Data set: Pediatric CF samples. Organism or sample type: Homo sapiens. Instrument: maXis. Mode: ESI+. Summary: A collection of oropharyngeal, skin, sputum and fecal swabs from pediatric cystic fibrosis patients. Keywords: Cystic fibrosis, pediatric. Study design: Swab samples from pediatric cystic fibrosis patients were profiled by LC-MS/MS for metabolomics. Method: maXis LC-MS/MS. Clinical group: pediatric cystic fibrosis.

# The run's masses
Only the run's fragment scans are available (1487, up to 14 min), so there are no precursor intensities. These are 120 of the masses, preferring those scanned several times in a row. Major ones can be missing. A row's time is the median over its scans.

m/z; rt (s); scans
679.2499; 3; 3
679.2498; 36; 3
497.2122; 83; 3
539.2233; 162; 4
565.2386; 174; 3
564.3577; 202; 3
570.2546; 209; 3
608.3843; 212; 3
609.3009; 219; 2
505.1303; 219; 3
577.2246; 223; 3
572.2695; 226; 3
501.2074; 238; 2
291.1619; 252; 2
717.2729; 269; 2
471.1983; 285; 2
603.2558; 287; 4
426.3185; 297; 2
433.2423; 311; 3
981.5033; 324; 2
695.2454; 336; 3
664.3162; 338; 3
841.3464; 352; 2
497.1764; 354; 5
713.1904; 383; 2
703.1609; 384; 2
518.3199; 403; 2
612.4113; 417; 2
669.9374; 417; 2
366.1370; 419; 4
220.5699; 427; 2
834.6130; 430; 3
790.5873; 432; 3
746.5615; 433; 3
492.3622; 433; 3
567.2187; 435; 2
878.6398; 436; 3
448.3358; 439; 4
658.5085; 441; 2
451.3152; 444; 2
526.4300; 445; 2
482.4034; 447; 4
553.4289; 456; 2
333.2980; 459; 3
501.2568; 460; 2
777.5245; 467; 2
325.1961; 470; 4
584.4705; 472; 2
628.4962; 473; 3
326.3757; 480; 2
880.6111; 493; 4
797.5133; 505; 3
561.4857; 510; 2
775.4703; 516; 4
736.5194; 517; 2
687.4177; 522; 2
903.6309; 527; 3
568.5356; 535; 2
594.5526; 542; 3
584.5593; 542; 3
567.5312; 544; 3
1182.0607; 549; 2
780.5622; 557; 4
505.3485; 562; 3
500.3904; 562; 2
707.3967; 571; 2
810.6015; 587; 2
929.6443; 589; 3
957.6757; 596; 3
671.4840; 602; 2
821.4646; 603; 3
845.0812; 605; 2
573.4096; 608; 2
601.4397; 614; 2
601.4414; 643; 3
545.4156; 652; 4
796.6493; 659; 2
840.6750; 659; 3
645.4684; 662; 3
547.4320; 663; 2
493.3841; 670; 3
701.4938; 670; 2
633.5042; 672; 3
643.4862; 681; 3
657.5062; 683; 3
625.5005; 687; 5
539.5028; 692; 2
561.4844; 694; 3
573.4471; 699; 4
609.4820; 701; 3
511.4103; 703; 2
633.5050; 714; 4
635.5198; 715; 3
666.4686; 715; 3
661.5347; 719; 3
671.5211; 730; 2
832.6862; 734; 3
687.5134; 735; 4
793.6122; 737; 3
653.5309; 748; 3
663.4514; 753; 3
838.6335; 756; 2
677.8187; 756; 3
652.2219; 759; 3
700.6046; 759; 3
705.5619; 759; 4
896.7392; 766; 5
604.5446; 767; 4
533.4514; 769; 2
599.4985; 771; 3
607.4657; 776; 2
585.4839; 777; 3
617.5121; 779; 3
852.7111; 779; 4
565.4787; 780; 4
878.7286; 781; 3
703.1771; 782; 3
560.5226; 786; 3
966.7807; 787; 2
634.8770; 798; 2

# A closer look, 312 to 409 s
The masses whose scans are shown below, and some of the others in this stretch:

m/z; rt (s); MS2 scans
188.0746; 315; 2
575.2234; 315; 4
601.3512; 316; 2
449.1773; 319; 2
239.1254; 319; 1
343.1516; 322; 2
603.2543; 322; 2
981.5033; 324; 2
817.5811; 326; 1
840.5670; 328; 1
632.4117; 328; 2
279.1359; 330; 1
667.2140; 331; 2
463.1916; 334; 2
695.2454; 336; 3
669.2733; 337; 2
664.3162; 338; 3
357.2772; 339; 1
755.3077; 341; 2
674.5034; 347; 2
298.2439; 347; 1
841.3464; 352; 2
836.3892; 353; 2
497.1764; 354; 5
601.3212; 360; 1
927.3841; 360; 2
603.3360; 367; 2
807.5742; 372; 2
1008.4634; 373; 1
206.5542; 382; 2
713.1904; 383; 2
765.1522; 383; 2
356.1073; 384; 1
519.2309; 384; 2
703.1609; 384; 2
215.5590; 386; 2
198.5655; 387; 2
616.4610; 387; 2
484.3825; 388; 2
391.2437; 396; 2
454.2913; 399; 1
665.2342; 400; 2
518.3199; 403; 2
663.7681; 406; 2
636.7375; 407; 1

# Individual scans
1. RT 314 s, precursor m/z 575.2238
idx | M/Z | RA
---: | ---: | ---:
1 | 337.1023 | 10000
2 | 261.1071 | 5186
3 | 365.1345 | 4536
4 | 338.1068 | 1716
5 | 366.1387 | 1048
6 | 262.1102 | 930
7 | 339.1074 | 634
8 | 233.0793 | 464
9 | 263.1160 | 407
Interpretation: C31H36NaO9+; most likely C31H36O9 as [M+Na]+. No structure assigned. (p = 0.77).
Peak formulas, by exact mass: 233.0793 = C13H13O4+; 337.1023 = C18H18NaO5+; 365.1345 = C20H22NaO5+

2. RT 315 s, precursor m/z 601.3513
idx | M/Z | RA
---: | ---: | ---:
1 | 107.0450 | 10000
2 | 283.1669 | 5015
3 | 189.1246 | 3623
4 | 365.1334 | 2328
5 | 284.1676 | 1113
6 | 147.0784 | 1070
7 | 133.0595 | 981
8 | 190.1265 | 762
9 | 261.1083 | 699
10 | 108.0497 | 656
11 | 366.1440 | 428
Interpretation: Ion formula probably C38H49O6+. This scan alone may not settle the call. Much of the strong signal is not assigned to this ion.

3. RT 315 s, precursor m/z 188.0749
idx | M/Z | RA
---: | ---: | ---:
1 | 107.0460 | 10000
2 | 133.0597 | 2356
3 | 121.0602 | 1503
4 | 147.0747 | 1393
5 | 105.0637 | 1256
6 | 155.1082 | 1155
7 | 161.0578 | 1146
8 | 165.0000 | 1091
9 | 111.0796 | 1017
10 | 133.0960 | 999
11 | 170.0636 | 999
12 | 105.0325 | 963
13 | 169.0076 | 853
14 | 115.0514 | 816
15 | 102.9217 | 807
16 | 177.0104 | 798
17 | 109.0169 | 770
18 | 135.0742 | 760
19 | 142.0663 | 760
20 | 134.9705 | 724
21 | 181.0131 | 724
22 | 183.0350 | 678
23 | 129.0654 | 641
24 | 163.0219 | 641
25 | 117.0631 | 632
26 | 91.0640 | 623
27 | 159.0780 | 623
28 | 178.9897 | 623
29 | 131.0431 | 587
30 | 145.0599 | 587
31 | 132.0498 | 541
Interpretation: By mass alone: 133.0960 C5H13N2O2+.

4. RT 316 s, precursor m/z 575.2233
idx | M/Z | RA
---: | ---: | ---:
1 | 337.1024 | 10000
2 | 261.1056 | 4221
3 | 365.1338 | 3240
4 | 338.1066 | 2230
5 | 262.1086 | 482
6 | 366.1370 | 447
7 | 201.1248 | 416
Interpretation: C31H36NaO9+; most likely C31H36O9 as [M+Na]+. No structure assigned. (p = 0.77).
Peak formulas, by exact mass: 201.1248 = C12H18NaO+; 337.1024 = C18H18NaO5+; 365.1338 = C20H22NaO5+

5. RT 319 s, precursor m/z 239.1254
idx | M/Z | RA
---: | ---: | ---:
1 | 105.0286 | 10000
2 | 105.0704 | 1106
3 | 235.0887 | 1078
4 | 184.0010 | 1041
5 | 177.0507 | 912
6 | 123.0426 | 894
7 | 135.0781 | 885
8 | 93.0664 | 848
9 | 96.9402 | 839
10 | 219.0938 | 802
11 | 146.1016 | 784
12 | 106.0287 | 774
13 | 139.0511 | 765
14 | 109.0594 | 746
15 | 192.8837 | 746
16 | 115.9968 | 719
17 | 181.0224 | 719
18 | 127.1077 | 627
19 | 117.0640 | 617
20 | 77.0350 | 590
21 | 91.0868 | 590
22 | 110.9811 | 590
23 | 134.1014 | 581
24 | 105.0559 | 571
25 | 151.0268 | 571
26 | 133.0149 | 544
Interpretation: By mass alone: 91.0868 C3H11N2O+.

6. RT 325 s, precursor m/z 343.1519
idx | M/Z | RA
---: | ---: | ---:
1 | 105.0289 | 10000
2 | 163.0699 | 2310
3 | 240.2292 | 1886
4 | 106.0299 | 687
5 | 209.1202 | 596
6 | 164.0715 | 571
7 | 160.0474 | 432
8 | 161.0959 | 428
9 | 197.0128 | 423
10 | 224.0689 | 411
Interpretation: Ion formula probably C20H23O5+. Much of the strong signal is not assigned to this ion.

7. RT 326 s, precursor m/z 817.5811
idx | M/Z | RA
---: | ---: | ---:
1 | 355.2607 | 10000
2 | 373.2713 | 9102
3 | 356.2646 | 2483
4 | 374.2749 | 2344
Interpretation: Ion formula C48H81O10+; adduct and structure open. (p = 1.00). Likely class: Steroids and steroid derivatives.
Peak formulas, by exact mass: 355.2607 = C24H35O2+; 373.2713 = C24H37O3+

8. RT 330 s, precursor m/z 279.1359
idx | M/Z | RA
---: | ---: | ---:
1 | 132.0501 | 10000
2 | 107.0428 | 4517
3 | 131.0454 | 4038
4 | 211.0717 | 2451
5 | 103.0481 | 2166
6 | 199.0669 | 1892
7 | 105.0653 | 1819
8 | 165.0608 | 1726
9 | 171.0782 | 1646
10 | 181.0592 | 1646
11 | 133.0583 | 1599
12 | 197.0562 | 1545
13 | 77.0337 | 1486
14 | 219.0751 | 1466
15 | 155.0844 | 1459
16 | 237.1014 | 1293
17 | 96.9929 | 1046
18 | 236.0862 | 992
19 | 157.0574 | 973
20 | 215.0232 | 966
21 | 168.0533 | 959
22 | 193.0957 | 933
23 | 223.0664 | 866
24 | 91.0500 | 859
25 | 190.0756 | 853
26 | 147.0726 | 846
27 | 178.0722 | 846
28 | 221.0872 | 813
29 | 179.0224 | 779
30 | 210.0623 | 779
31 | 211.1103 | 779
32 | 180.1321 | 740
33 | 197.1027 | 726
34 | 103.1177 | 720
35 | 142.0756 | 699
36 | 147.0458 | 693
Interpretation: By mass alone: 155.0844 C12H11+, 105.0653 C3H9N2O2+.

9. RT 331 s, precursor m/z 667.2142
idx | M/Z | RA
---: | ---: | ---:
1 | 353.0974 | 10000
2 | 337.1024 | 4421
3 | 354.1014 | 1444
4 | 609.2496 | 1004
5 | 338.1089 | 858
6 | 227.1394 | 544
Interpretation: Formula candidates: C24H40N2NaO18+ 0.13.

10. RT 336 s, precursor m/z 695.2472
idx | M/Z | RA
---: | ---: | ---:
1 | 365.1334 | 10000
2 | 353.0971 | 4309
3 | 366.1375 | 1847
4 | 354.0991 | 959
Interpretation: Formula candidates: C28H43N2O18+ 0.20.

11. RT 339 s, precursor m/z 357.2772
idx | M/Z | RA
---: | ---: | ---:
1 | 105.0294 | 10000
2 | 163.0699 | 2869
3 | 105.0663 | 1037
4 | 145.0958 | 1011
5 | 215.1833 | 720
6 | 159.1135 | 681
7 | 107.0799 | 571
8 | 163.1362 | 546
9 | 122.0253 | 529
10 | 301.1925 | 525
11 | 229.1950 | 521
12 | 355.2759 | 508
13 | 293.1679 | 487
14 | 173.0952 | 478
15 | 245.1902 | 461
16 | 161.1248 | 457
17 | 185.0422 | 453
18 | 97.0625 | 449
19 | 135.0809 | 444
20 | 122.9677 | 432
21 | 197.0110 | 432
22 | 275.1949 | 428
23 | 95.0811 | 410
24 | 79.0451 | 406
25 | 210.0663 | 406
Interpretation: Ion formula probably C24H37O2+. Much of the strong signal is not assigned to this ion.

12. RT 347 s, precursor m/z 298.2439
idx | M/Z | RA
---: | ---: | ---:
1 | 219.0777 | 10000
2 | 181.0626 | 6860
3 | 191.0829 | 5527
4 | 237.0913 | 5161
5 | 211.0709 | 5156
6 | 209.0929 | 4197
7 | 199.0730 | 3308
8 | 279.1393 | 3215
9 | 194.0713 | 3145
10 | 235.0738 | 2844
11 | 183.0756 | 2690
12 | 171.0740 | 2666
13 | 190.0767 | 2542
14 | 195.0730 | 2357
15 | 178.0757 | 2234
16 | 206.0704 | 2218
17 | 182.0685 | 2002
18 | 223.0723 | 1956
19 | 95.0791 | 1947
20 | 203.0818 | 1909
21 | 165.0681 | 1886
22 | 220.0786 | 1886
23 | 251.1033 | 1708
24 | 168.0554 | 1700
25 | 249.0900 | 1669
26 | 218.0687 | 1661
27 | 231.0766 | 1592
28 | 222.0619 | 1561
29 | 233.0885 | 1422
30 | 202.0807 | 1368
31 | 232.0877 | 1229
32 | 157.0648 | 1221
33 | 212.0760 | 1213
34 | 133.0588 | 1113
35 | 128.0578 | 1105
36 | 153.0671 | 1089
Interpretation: Unknown.

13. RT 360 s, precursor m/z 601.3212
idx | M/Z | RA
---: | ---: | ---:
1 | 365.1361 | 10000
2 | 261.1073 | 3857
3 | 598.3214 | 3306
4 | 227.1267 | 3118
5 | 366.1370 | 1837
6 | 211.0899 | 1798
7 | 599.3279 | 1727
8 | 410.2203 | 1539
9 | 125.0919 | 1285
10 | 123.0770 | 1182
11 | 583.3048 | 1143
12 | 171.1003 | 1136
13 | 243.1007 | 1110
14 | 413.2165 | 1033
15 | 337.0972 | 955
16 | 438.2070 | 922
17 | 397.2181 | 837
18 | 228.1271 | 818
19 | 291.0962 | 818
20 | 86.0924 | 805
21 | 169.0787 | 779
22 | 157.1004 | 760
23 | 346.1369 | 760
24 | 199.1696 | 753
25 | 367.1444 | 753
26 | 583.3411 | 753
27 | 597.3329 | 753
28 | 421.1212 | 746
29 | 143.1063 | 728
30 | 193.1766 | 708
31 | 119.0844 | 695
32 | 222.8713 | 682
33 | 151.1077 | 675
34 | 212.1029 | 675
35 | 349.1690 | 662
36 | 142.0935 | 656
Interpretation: By mass alone: 157.1004 C12H13+, 143.1063 C8H15O2+, 119.0844 C9H11+.

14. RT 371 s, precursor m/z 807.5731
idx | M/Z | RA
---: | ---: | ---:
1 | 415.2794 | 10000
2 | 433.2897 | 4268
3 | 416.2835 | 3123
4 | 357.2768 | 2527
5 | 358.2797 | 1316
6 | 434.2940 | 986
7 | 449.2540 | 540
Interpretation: Ion formula C48H80NaO8+; adduct and structure open. (p = 1.00). Likely class: Steroids and steroid derivatives.
Peak formulas, by exact mass: 415.2794 = C24H40NaO4+; 449.2540 = C25H37O7+

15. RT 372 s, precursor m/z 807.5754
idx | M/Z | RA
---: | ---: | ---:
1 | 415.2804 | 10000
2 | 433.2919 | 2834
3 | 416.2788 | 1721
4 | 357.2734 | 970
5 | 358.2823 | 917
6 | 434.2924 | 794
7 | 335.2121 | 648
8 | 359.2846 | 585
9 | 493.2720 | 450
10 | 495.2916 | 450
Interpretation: Ion formula C48H80NaO8+; adduct and structure open. (p = 0.97). Likely class: Steroids and steroid derivatives.
Peak formulas, by exact mass: 415.2804 = C24H40NaO4+

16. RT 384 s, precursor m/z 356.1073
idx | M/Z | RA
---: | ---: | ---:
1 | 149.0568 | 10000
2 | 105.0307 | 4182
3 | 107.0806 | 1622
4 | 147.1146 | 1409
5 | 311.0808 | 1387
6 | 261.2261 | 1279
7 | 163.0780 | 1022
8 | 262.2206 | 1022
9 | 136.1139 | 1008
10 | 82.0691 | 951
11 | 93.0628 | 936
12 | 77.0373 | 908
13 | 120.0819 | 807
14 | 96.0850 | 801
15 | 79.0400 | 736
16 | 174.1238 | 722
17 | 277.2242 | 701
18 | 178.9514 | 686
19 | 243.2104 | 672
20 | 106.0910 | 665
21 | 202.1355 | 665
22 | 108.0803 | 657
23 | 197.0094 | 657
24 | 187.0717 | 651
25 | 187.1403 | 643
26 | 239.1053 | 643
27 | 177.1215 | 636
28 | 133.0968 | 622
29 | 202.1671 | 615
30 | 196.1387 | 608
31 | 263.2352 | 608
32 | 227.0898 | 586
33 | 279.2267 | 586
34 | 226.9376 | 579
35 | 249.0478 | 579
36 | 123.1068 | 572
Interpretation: By mass alone: 133.0968 C5H13N2O2+, 108.0803 C7H10N+, 107.0806 C3H11N2O2+.

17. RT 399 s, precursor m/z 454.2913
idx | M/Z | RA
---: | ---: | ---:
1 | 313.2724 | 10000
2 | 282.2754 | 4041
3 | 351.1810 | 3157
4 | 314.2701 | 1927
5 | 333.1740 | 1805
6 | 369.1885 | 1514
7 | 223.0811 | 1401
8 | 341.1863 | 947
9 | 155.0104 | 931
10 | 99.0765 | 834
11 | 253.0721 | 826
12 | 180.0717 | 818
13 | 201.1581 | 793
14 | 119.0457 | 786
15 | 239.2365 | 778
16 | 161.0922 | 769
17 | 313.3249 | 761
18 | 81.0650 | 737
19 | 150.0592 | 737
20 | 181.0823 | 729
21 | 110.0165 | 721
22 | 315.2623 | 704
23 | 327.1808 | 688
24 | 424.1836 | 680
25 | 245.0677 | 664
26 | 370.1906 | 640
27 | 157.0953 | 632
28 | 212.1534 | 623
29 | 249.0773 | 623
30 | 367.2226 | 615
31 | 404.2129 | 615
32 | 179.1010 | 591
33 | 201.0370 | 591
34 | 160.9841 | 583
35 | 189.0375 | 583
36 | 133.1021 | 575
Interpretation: Level 3: LPE 16:0 | C21H44NO7P | [M+H]+.
Peak formulas, by exact mass: 155.0104 = C3H8O5P+; 160.9841 = CH6O7P+; 239.2365 = C16H31O+; 313.2724 = C19H37O3+; 341.1863 = C18H30O4P+; 367.2226 = C17H36O6P+ (loss of C4H9NO)

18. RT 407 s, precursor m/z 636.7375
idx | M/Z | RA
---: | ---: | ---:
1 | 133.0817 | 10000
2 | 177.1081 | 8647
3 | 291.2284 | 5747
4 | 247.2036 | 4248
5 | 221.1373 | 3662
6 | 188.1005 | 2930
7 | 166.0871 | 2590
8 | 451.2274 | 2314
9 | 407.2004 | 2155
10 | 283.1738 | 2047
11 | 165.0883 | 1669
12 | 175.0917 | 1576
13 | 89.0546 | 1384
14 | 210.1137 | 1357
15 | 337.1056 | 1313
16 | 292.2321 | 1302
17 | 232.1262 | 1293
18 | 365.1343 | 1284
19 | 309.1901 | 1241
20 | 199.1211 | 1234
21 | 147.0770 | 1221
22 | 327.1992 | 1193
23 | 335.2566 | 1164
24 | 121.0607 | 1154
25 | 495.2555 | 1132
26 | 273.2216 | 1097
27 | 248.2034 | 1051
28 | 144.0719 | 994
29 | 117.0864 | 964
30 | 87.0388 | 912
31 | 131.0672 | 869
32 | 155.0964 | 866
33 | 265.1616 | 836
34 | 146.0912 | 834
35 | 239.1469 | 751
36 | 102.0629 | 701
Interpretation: By mass alone: 146.0912 C5H12N3O2+.

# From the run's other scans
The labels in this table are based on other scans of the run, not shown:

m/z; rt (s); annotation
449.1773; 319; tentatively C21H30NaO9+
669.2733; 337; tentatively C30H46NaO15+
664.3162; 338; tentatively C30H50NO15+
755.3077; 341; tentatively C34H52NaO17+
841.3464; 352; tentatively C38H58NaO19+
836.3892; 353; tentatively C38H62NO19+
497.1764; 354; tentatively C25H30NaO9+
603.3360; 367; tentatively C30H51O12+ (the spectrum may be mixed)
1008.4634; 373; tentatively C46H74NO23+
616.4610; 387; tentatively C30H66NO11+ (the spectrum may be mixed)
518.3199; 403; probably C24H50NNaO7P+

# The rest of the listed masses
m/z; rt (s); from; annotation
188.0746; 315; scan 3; no label
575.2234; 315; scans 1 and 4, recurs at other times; probably C31H36O9 [M+Na]+ (perhaps background, or a peak's tail)
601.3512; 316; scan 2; tentatively C38H49O6+ (the spectrum may be mixed)
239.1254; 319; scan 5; no label
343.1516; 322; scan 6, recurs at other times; tentatively C20H23O5+ (the spectrum may be mixed) (perhaps background, or a peak's tail)
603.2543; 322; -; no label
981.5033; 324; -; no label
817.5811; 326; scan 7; C48H81O10+
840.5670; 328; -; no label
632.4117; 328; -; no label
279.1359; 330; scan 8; no label
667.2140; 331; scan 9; no label
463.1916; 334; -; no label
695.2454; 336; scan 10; no label
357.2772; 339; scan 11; tentatively C24H37O2+ (the spectrum may be mixed)
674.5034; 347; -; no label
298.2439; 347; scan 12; no label
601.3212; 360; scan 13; no label
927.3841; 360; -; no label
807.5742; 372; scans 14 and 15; C48H80NaO8+
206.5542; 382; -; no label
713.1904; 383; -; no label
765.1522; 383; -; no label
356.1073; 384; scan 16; no label
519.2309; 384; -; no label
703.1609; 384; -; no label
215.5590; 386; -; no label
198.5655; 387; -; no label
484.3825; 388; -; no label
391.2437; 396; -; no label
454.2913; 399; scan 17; LPE 16:0, C21H44NO7P [M+H]+
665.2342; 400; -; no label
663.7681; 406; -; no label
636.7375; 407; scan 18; no label